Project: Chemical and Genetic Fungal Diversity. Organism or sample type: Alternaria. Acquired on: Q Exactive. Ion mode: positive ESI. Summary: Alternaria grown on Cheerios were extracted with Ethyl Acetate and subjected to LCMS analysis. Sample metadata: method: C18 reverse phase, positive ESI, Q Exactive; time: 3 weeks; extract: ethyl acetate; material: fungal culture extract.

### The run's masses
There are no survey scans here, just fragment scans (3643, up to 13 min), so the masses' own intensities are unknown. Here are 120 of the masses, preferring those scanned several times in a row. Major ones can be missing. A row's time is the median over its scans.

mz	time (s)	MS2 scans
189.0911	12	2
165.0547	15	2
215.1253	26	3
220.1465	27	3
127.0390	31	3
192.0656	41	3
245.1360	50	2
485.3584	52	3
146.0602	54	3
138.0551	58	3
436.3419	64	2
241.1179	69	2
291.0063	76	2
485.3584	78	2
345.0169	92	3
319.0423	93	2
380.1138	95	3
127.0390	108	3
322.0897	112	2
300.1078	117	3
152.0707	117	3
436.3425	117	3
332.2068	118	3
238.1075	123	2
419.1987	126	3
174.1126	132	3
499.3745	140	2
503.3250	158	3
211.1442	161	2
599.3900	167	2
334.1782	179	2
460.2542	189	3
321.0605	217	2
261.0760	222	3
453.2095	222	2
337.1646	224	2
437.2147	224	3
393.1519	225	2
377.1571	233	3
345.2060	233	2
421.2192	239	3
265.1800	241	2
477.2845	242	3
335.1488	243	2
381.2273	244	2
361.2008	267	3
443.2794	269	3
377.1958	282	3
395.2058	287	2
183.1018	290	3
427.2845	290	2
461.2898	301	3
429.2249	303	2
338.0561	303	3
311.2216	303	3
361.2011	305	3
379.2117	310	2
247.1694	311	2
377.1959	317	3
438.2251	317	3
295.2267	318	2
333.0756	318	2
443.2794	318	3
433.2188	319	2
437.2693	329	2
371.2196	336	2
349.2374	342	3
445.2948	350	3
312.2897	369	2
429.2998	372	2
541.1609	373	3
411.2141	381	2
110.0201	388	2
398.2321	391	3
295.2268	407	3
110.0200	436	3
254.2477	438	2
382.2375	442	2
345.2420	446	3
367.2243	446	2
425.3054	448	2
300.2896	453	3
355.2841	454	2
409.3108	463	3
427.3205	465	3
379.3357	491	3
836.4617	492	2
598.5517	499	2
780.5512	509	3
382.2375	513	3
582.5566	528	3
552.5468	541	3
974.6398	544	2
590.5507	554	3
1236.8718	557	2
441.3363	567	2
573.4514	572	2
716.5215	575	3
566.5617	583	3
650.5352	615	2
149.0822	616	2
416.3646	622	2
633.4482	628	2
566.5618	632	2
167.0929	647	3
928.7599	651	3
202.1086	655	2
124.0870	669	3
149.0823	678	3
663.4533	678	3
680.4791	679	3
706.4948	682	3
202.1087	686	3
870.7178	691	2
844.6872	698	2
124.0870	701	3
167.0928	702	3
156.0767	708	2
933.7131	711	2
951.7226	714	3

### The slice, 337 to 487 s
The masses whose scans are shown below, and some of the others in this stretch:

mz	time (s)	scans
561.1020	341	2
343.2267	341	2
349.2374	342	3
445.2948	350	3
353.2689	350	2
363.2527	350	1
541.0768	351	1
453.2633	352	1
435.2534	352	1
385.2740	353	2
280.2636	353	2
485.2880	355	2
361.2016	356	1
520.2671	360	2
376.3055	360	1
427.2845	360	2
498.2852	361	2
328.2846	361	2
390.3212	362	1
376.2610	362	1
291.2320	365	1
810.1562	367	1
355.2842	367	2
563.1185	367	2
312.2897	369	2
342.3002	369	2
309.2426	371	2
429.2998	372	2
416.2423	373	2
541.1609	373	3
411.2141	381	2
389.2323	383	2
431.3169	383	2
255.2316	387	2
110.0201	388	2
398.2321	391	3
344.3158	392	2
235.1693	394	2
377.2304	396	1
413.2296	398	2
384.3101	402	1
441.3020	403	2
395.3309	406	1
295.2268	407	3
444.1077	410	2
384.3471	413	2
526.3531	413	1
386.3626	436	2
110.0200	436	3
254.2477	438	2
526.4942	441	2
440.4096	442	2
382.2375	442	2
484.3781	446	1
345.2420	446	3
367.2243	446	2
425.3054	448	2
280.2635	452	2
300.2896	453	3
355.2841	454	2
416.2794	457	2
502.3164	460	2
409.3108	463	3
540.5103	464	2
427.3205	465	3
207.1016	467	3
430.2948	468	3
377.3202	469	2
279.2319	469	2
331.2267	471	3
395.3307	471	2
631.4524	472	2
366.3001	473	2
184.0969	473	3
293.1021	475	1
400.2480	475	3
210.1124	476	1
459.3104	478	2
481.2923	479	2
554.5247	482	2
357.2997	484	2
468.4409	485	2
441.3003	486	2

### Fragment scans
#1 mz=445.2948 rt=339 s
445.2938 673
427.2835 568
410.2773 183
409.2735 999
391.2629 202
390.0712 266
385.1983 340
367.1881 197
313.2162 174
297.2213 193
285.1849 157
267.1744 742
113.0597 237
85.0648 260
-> The ion is C27H41O5+. Confidence 1.00.
Peak assignments: 85.0648 C5H9O+; 113.0597 C6H9O2+; 267.1744 C19H23O+ loss of C8H18O4; 285.1849 C19H25O2+ loss of C8H16O3; 297.2213 C21H29O+ loss of C6H12O4; 313.2162 C21H29O2+ loss of C6H12O3; 391.2629 C27H35O2+ loss of 3 H2O; 409.2735 C27H37O3+ loss of 2 H2O; 427.2835 C27H39O4+ loss of H2O; 445.2938 C27H41O5+ precursor

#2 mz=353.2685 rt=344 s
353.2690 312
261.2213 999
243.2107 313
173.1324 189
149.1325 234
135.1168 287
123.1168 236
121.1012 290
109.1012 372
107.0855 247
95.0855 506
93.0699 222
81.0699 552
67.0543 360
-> The ion is C21H37O4+. Confidence 1.00.
Peak assignments: 67.0543 C5H7+; 81.0699 C6H9+; 93.0699 C7H9+; 95.0855 C7H11+; 107.0855 C8H11+; 109.1012 C8H13+; 123.1168 C9H15+; 135.1168 C10H15+; 149.1325 C11H17+; 173.1324 C13H17+; 243.2107 C18H27+; 261.2213 C18H29O+ loss of C3H8O3; 353.2690 C21H37O4+ precursor

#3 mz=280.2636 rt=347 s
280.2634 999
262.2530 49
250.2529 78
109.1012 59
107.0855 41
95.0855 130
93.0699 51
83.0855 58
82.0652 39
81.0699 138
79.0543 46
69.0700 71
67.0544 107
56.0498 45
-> The ion is C18H34NO+. Confidence 0.99.
Peak assignments: 56.0498 C3H6N+; 67.0544 C5H7+; 69.0700 C5H9+; 79.0543 C6H7+; 81.0699 C6H9+ loss of C12H25NO; 82.0652 C5H8N+ loss of C13H26O; 83.0855 C6H11+ loss of C12H23NO; 93.0699 C7H9+ loss of C11H25NO; 95.0855 C7H11+ loss of C11H23NO; 107.0855 C8H11+ loss of C10H23NO; 109.1012 C8H13+ loss of C10H21NO; 250.2529 C17H32N+ loss of CH2O; 262.2530 C18H32N+ loss of H2O; 280.2634 C18H34NO+ precursor

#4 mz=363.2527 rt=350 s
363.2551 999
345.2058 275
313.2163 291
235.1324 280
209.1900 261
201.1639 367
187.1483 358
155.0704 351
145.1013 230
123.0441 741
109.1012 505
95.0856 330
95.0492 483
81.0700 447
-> The ion is C22H35O4+. Confidence 1.00.
Peak assignments: 81.0700 C6H9+; 95.0492 C6H7O+; 95.0856 C7H11+; 109.1012 C8H13+; 123.0441 C7H7O2+; 145.1013 C11H13+; 155.0704 C8H11O3+; 187.1483 C14H19+ loss of C8H16O4; 201.1639 C15H21+ loss of C7H14O4; 209.1900 C14H25O+ loss of C8H10O3; 235.1324 C14H19O3+ loss of C8H16O; 313.2163 C21H29O2+; 363.2551 C22H35O4+ precursor

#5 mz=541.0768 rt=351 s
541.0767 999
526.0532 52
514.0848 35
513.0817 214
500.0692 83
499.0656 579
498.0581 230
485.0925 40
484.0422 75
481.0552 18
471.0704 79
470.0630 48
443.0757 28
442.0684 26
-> Likely formula C29H16O11 ([M+H]+, ion C29H17O11+). Confidence 0.81.
Peak assignments: 443.0757 C25H15O8+ loss of C4H2O3; 471.0704 C26H15O9+ loss of C3H2O2; 498.0581 C27H14O10+•; 499.0656 C27H15O10+ loss of C2H2O; 513.0817 C28H17O10+ loss of CO; 541.0767 C29H17O11+ precursor

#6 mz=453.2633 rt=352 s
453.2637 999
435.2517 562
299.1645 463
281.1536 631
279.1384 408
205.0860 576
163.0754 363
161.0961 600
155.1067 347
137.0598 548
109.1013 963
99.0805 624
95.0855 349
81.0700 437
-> The ion is C28H37O5+. Confidence 0.98.
Peak assignments: 81.0700 C6H9+; 95.0855 C7H11+; 99.0805 C6H11O+; 109.1013 C8H13+; 137.0598 C8H9O2+; 155.1067 C9H15O2+; 161.0961 C11H13O+; 163.0754 C10H11O2+; 205.0860 C12H13O3+; 279.1384 C19H19O2+ loss of C9H18O3; 281.1536 C19H21O2+ loss of C9H16O3; 299.1645 C19H23O3+ loss of C9H14O2; 435.2517 C28H35O4+ loss of H2O; 453.2637 C28H37O5+ precursor

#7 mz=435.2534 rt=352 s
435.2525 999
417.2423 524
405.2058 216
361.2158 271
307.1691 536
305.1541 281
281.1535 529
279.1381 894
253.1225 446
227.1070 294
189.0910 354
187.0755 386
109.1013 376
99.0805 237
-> Ion formula probably C28H35O4+. Confidence 0.78.
Peak assignments: 99.0805 C6H11O+; 109.1013 C8H13+; 187.0755 C12H11O2+; 189.0910 C12H13O2+; 227.1070 C15H15O2+; 253.1225 C17H17O2+ loss of C11H18O2; 279.1381 C19H19O2+ loss of C9H16O2; 281.1535 C19H21O2+ loss of C9H14O2; 305.1541 C21H21O2+ loss of C7H14O2; 307.1691 C21H23O2+ loss of C7H12O2; 361.2158 C25H29O2+ loss of C3H6O2; 405.2058 C26H29O4+ loss of C2H6; 417.2423 C28H33O3+ loss of H2O; 435.2525 C28H35O4+ precursor

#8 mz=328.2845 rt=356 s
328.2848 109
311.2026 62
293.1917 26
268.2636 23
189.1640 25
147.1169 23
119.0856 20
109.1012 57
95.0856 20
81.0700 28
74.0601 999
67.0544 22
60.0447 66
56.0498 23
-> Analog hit: 3-hydroxyhexadecanoyl serine | CCCCCCCCCCCCCC(O)CC(=O)NC(CO)C(=O)O | [M+H]+ | delta -31.9898 | -O2. That gives C19H37NO3 ([M+H]+). The formula is firmer than the structure.
Peak assignments: 56.0498 C3H6N+; 60.0447 C2H6NO+; 67.0544 C5H7+; 74.0601 C3H8NO+; 81.0700 C6H9+; 95.0856 C7H11+; 109.1012 C8H13+; 328.2848 C19H38NO3+ precursor

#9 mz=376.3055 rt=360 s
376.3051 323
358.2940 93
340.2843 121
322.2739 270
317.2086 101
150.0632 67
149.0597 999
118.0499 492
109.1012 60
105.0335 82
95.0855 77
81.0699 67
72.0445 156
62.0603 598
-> The ion is C20H42NO5+. Confidence 0.97.
Peak assignments: 62.0603 C2H8NO+; 72.0445 C3H6NO+; 81.0699 C6H9+; 95.0855 C7H11+; 105.0335 C7H5O+; 109.1012 C8H13+; 118.0499 C4H8NO3+; 149.0597 C9H9O2+; 322.2739 C20H36NO2+ loss of 3 H2O; 340.2843 C20H38NO3+ loss of 2 H2O; 358.2940 C20H40NO4+ loss of H2O; 376.3051 C20H42NO5+ precursor

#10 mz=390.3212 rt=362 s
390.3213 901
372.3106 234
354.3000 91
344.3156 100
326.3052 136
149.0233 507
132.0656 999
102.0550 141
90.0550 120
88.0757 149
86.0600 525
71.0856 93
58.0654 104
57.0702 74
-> Likely formula C21H43NO5 ([M+H]+, ion C21H44NO5+). Confidence 0.99.
Peak assignments: 57.0702 C4H9+; 58.0654 C3H8N+; 71.0856 C5H11+; 86.0600 C4H8NO+; 88.0757 C4H10NO+; 90.0550 C3H8NO2+; 102.0550 C4H8NO2+; 132.0656 C5H10NO3+; 326.3052 C20H40NO2+ loss of CH2O2 + H2O; 344.3156 C20H42NO3+ loss of CH2O2; 354.3000 C21H40NO3+ loss of 2 H2O; 372.3106 C21H42NO4+ loss of H2O; 390.3213 C21H44NO5+ precursor

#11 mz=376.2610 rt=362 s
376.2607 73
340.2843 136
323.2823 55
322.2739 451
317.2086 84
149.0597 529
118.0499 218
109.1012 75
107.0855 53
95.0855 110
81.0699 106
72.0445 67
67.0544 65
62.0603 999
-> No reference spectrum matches. Formula: undetermined. Precursor loses HCl to 340.2843. Low-mass fragments fit 118.0499 C4H8NO3+, 109.1012 C8H13+, 107.0855 C8H11+, 95.0855 C7H11+, 81.0699 C6H9+, 72.0445 C3H6NO+, 67.0544 C5H7+, 62.0603 C2H8NO+.

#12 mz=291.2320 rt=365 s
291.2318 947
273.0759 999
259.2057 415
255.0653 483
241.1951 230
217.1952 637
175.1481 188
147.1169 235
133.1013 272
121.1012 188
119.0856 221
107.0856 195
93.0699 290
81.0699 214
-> The ion is C19H31O2+. Confidence 1.00.
Peak assignments: 81.0699 C6H9+; 93.0699 C7H9+ loss of C12H22O2; 107.0856 C8H11+ loss of C11H20O2; 119.0856 C9H11+ loss of C10H20O2; 133.1013 C10H13+ loss of C9H18O2; 147.1169 C11H15+ loss of C8H16O2; 175.1481 C13H19+ loss of C6H12O2; 217.1952 C16H25+ loss of C3H6O2; 241.1951 C18H25+; 259.2057 C18H27O+ loss of CH4O; 291.2318 C19H31O2+ precursor

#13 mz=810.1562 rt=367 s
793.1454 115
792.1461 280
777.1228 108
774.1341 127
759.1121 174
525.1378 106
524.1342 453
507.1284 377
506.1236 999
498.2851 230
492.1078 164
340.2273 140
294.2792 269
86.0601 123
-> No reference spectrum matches. Formula: undetermined. Precursor loses H2O to 792.1461, 2 H2O to 774.1341. Low-mass fragments fit 86.0601 C4H8NO+.

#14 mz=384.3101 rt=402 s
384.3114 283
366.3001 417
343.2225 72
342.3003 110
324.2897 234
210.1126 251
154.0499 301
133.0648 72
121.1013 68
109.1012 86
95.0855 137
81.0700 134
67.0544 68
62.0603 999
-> Ion formula probably C22H42NO4+. Confidence 0.78.
Peak assignments: 62.0603 C2H8NO+; 67.0544 C5H7+; 81.0700 C6H9+; 95.0855 C7H11+; 109.1012 C8H13+; 133.0648 C9H9O+; 154.0499 C7H8NO3+; 210.1126 C11H16NO3+; 324.2897 C20H38NO2+ loss of C2H4O2; 342.3003 C20H40NO3+ loss of C2H2O; 366.3001 C22H40NO3+ loss of H2O; 384.3114 C22H42NO4+ precursor

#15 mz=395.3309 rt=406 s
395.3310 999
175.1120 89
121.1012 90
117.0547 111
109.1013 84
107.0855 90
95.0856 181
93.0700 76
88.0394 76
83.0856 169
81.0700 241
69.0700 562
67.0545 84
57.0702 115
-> Ion formula probably C28H43O+. Confidence 0.79.
Peak assignments: 57.0702 C4H9+; 67.0545 C5H7+; 69.0700 C5H9+; 81.0700 C6H9+; 83.0856 C6H11+; 93.0700 C7H9+; 95.0856 C7H11+; 107.0855 C8H11+; 109.1013 C8H13+; 175.1120 C12H15O+; 395.3310 C28H43O+ precursor

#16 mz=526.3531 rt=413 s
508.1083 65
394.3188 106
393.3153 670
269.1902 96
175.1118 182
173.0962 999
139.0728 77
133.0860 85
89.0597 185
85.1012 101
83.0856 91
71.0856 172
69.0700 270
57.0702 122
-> Ion formula probably C32H48NO5+. Confidence 0.51.
Peak assignments: 57.0702 C4H9+; 69.0700 C5H9+; 71.0856 C5H11+; 83.0856 C6H11+; 85.1012 C6H13+; 173.0962 C12H13O+; 175.1118 C12H15O+; 269.1902 C19H25O+; 393.3153 C28H41O+ loss of C4H7NO4

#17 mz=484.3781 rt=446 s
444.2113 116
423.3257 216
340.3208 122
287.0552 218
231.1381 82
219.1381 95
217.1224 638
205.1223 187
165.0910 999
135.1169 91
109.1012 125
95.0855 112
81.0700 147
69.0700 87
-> Ion formula probably C31H50NO3+. Confidence 0.67.
Peak assignments: 69.0700 C5H9+; 81.0700 C6H9+; 95.0855 C7H11+; 109.1012 C8H13+; 135.1169 C10H15+; 165.0910 C10H13O2+; 205.1223 C13H17O2+; 217.1224 C14H17O2+; 219.1381 C14H19O2+; 231.1381 C15H19O2+; 340.3208 C21H42NO2+ loss of C10H8O; 423.3257 C29H43O2+ loss of C2H7NO

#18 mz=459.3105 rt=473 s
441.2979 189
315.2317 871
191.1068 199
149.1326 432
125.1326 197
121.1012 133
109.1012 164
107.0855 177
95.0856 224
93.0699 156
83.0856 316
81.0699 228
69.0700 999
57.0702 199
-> The ion is C28H43O5+. Confidence 0.98. Class: Prenol lipids.
Peak assignments: 57.0702 C4H9+; 69.0700 C5H9+; 81.0699 C6H9+; 83.0856 C6H11+; 93.0699 C7H9+; 95.0856 C7H11+; 107.0855 C8H11+; 109.1012 C8H13+; 125.1326 C9H17+; 149.1326 C11H17+; 191.1068 C12H15O2+; 315.2317 C21H31O2+ loss of C7H12O3

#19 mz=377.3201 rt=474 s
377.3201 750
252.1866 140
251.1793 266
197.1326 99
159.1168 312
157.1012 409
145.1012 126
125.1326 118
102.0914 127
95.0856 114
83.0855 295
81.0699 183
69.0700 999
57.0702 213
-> The ion is C28H41+. Confidence 0.99.
Peak assignments: 57.0702 C4H9+; 69.0700 C5H9+; 81.0699 C6H9+; 83.0855 C6H11+; 95.0856 C7H11+; 125.1326 C9H17+; 145.1012 C11H13+; 157.1012 C12H13+; 159.1168 C12H15+; 197.1326 C15H17+ loss of C13H24; 251.1793 C19H23+ loss of C9H18; 252.1866 C19H24+•; 377.3201 C28H41+ precursor

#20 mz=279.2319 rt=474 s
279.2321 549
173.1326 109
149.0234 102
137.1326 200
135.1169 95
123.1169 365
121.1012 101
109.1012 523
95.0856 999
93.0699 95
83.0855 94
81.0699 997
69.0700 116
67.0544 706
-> The ion is C18H31O2+. Confidence 1.00.
Peak assignments: 67.0544 C5H7+; 69.0700 C5H9+; 81.0699 C6H9+ loss of C12H22O2; 83.0855 C6H11+ loss of C12H20O2; 93.0699 C7H9+ loss of C11H22O2; 95.0856 C7H11+ loss of C11H20O2; 109.1012 C8H13+ loss of C10H18O2; 123.1169 C9H15+ loss of C9H16O2; 135.1169 C10H15+ loss of C8H16O2; 137.1326 C10H17+ loss of C8H14O2; 279.2321 C18H31O2+ precursor

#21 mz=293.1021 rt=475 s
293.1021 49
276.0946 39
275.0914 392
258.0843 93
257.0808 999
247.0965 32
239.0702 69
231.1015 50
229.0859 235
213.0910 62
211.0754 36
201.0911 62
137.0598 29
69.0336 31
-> Level 2: Altenuene | C15H16O6 | [M+H]+ | COc1cc(O)c2c(c1)C1=CC(O)C(O)CC1(C)OC2=O.
Peak assignments: 69.0336 C4H5O+; 213.0910 C14H13O2+ loss of CH4O4; 229.0859 C14H13O3+ loss of CH2O2 + H2O; 231.1015 C14H15O3+ loss of CH2O3; 239.0702 C15H11O3+ loss of 3 H2O; 247.0965 C14H15O4+ loss of CH2O2; 257.0808 C15H13O4+ loss of 2 H2O; 275.0914 C15H15O5+ loss of H2O; 293.1021 C15H17O6+ precursor

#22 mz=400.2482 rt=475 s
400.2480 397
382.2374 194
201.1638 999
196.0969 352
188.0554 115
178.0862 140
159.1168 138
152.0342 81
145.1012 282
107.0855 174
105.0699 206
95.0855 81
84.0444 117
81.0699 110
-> [M+H]+, C24H33NO4, CC=CC=CC1C=CC2CC(C)CCC2C1(C)C(O)=C1C(=O)C(C(C)O)N=C1O, Altersetin [level 2] Ambiguous: CC=CC=CC1C=CC2CC(C)CCC2C1(C)C(=O)c1c(O)[nH]c(C(C)O)c1O fits too.
Peak assignments: 81.0699 C6H9+; 84.0444 C4H6NO+; 95.0855 C7H11+; 105.0699 C8H9+; 107.0855 C8H11+; 145.1012 C11H13+; 152.0342 C7H6NO3+; 159.1168 C12H15+; 178.0862 C10H12NO2+; 196.0969 C10H14NO3+; 201.1638 C15H21+ loss of C9H13NO4; 382.2374 C24H32NO3+ loss of H2O; 400.2480 C24H34NO4+ precursor

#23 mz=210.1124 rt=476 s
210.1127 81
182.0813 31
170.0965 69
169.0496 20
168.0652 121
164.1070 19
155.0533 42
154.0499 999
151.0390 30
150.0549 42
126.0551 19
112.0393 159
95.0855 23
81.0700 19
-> Likely formula C11H15NO3 ([M+H]+, ion C11H16NO3+). Confidence 0.87.
Peak assignments: 112.0393 C5H6NO2+ loss of C6H10O; 150.0549 C8H8NO2+ loss of C3H8O; 154.0499 C7H8NO3+ loss of C4H8; 168.0652 C8H10NO3+ loss of C3H6; 210.1127 C11H16NO3+ precursor

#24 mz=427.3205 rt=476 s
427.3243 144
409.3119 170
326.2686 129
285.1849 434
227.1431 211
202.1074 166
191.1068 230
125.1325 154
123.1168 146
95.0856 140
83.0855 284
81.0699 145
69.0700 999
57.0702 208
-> The ion is C28H43O3+. Confidence 1.00.
Peak assignments: 57.0702 C4H9+; 69.0700 C5H9+; 81.0699 C6H9+; 83.0855 C6H11+; 95.0856 C7H11+; 123.1168 C9H15+; 125.1325 C9H17+; 191.1068 C12H15O2+; 227.1431 C16H19O+; 285.1849 C19H25O2+ loss of C9H18O; 427.3243 C28H43O3+ precursor

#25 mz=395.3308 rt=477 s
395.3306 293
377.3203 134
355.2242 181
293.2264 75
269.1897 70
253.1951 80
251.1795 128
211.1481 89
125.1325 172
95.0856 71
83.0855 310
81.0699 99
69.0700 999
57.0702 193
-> The ion is C28H43O+. Confidence 1.00.
Peak assignments: 57.0702 C4H9+; 69.0700 C5H9+; 81.0699 C6H9+; 83.0855 C6H11+; 95.0856 C7H11+; 125.1325 C9H17+; 211.1481 C16H19+ loss of C12H24O; 251.1795 C19H23+ loss of C9H20O; 253.1951 C19H25+ loss of C9H18O; 269.1897 C19H25O+ loss of C9H18; 293.2264 C22H29+ loss of C6H14O; 377.3203 C28H41+ loss of H2O; 395.3306 C28H43O+ precursor

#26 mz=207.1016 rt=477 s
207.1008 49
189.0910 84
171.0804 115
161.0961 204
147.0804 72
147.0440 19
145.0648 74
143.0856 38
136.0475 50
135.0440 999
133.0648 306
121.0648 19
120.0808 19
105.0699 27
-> The ion is C12H15O3+. Confidence 1.00.
Peak assignments: 133.0648 C9H9O+ loss of C3H6O2; 135.0440 C8H7O2+ loss of C4H8O; 145.0648 C10H9O+ loss of C2H6O2; 147.0804 C10H11O+ loss of C2H4O2; 161.0961 C11H13O+ loss of CH2O2; 171.0804 C12H11O+ loss of 2 H2O; 189.0910 C12H13O2+ loss of H2O; 207.1008 C12H15O3+ precursor
Possible structures for C12H16O4 [M+H-H2O]+ (probability): 1-(1,3-Dihydro-4-hydroxy-1-isobenzofuran, CC(O)C(O)CC1OCc2c(O)cccc21, p=0.10; other, p=0.90

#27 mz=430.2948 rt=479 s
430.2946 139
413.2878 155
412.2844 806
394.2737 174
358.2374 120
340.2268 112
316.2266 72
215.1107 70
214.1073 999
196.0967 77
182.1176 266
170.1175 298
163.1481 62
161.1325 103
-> [M+H]+ of C26H39NO4; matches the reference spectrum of CCC(C)c1c(O)c(C(=O)C2C3C(C)CC(C)CC3C=CC2C2(C)OC2C)c(O)n1C.
Peak assignments: 161.1325 C12H17+; 163.1481 C12H19+; 170.1175 C9H16NO2+ (piece *c1c(O)c(C(C)CC)n(C)c1O); 182.1176 C10H16NO2+; 196.0967 C10H14NO3+ (piece *C(=O)c1c(O)c(C(C)CC)n(C)c1O); 214.1073 C10H16NO4+; 316.2266 C20H30NO2+ loss of C6H10O2; 340.2268 C22H30NO2+ loss of C4H10O2; 358.2374 C22H32NO3+ (piece *C1C=CC2CC(C)CC(C)C2C1C(=O)c1c(O)c(C(C)CC)n(C)c1O); 394.2737 C26H36NO2+ loss of 2 H2O; 412.2844 C26H38NO3+ loss of H2O; 430.2946 C26H40NO4+ precursor

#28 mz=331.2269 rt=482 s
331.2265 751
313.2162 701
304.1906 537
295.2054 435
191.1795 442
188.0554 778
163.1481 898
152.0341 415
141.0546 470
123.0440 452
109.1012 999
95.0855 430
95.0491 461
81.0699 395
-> The ion is C21H31O3+. Confidence 0.97.
Peak assignments: 81.0699 C6H9+; 95.0491 C6H7O+; 95.0855 C7H11+; 109.1012 C8H13+; 123.0440 C7H7O2+; 141.0546 C7H9O3+ loss of C14H22; 163.1481 C12H19+ loss of C9H12O3; 191.1795 C14H23+ loss of C7H8O3; 295.2054 C21H27O+ loss of 2 H2O; 313.2162 C21H29O2+ loss of H2O; 331.2265 C21H31O3+ precursor

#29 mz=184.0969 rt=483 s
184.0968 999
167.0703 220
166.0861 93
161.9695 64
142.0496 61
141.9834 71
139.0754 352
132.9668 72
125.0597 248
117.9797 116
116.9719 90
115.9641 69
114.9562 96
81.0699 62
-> The ion is C9H14NO3+. Confidence 0.99.
Peak assignments: 81.0699 C6H9+ loss of C3H5NO3; 125.0597 C7H9O2+ loss of C2H5NO; 139.0754 C8H11O2+ loss of CH3NO; 142.0496 C6H8NO3+ loss of C3H6; 166.0861 C9H12NO2+ loss of H2O; 167.0703 C9H11O3+ loss of NH3; 184.0968 C9H14NO3+ precursor

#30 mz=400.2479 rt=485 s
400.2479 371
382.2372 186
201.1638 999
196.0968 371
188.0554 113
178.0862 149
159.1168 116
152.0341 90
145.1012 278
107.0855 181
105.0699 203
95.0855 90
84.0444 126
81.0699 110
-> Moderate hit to Altersetin, CC=CC=CC1C=CC2CC(C)CCC2C1(C)C(O)=C1C(=O)C(C(C)O)N=C1O; C24H33NO4 as [M+H]+. The formula is firmer than the structure. Could also be CC=CC=CC1C=CC2CC(C)CCC2C1(C)C(=O)c1c(O)[nH]c(C(C)O)c1O.
Peak assignments: 81.0699 C6H9+; 84.0444 C4H6NO+; 95.0855 C7H11+; 105.0699 C8H9+; 107.0855 C8H11+; 145.1012 C11H13+; 152.0341 C7H6NO3+; 159.1168 C12H15+; 178.0862 C10H12NO2+; 196.0968 C10H14NO3+; 201.1638 C15H21+ loss of C9H13NO4; 382.2372 C24H32NO3+ loss of H2O; 400.2479 C24H34NO4+ precursor

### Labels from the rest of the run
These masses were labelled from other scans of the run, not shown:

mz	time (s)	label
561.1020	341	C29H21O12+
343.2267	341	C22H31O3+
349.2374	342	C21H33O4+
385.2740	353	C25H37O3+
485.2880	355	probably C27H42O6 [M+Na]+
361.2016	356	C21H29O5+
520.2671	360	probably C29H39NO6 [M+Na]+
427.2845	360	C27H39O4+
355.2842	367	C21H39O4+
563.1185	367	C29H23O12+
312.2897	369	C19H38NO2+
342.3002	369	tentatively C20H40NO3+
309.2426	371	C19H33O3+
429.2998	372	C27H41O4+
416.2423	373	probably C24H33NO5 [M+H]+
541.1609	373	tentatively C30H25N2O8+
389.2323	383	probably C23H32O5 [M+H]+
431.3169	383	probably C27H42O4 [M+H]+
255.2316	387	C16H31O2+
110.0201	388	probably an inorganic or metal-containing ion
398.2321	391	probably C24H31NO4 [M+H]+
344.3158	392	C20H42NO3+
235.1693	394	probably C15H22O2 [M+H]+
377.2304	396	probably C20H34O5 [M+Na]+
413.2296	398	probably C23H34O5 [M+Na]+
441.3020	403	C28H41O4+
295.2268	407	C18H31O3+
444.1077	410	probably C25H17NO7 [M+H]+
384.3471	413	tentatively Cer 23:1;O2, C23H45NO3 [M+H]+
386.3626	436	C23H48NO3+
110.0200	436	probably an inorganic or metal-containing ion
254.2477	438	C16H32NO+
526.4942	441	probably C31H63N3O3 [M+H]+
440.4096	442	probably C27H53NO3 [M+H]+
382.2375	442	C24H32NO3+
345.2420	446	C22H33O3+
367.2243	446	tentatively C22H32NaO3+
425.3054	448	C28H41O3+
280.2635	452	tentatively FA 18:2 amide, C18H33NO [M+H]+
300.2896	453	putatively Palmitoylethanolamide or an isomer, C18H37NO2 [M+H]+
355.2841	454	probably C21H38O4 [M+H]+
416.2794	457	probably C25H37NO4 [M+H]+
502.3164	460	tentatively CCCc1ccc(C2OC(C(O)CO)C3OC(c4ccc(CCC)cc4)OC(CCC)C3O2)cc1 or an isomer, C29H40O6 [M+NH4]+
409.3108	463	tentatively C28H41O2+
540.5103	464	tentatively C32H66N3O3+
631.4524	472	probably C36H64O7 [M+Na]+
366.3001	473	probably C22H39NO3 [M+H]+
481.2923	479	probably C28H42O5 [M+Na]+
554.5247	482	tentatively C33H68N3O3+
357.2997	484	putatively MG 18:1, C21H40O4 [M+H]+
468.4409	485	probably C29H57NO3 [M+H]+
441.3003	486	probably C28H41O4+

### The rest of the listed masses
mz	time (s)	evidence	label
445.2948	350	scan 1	C27H41O5+
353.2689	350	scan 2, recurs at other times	C21H37O4+ (perhaps background, or a peak's tail)
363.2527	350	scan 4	C22H35O4+
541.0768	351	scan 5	probably C29H16O11 [M+H]+
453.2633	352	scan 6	C28H37O5+
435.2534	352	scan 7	tentatively C28H35O4+
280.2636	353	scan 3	C18H34NO+
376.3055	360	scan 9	C20H42NO5+
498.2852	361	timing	probably [M+H]+ of the molecule that gives 520.2671 (C29H39NO6)
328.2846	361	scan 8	probably C19H37NO3 [M+H]+
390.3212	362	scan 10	probably C21H43NO5 [M+H]+
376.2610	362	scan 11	unlabelled
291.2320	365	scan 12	C19H31O2+
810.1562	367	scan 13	unlabelled
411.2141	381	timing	probably [M+Na]+ of the molecule that gives 389.2323 (C23H32O5)
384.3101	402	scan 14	tentatively C22H42NO4+
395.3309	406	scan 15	tentatively C28H43O+
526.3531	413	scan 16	tentatively C32H48NO5+
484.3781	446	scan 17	tentatively C31H50NO3+
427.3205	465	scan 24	C28H43O3+
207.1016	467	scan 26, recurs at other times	C12H15O3+ (perhaps background, or a peak's tail)
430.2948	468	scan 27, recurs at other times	putatively CCC(C)c1c(O)c(C(=O)C2C3C(C)CC(C)CC3C=CC2C2(C)OC2C)c(O)n1C, C26H39NO4 [M+H]+ (perhaps background, or a peak's tail)
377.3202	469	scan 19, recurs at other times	C28H41+ (perhaps background, or a peak's tail)
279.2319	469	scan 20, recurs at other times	C18H31O2+ (perhaps background, or a peak's tail)
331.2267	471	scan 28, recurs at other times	C21H31O3+ (perhaps background, or a peak's tail)
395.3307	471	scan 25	C28H43O+
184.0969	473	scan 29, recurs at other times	C9H14NO3+ (perhaps background, or a peak's tail)
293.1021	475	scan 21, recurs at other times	putatively Altenuene, C15H16O6 [M+H]+ (perhaps background, or a peak's tail)
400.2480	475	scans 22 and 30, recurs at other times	putatively Altersetin or an isomer, C24H33NO4 [M+H]+ (perhaps background, or a peak's tail)
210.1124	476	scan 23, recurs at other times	probably C11H15NO3 [M+H]+ (perhaps background, or a peak's tail)
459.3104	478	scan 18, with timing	probably [M+H]+ of the molecule that gives 481.2923 (C28H42O5)

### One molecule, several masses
- At 360 s, 2 masses probably come from one molecule, C29H39NO6: 520.2671 [M+Na]+ and 498.2852 [M+H]+.
- At 383 s, 2 masses probably come from one molecule, C23H32O5: 389.2323 [M+H]+ and 411.2141 [M+Na]+.
- At 479 s, 2 masses probably come from one molecule, C28H42O5: 481.2923 [M+Na]+ and 459.3104 [M+H]+.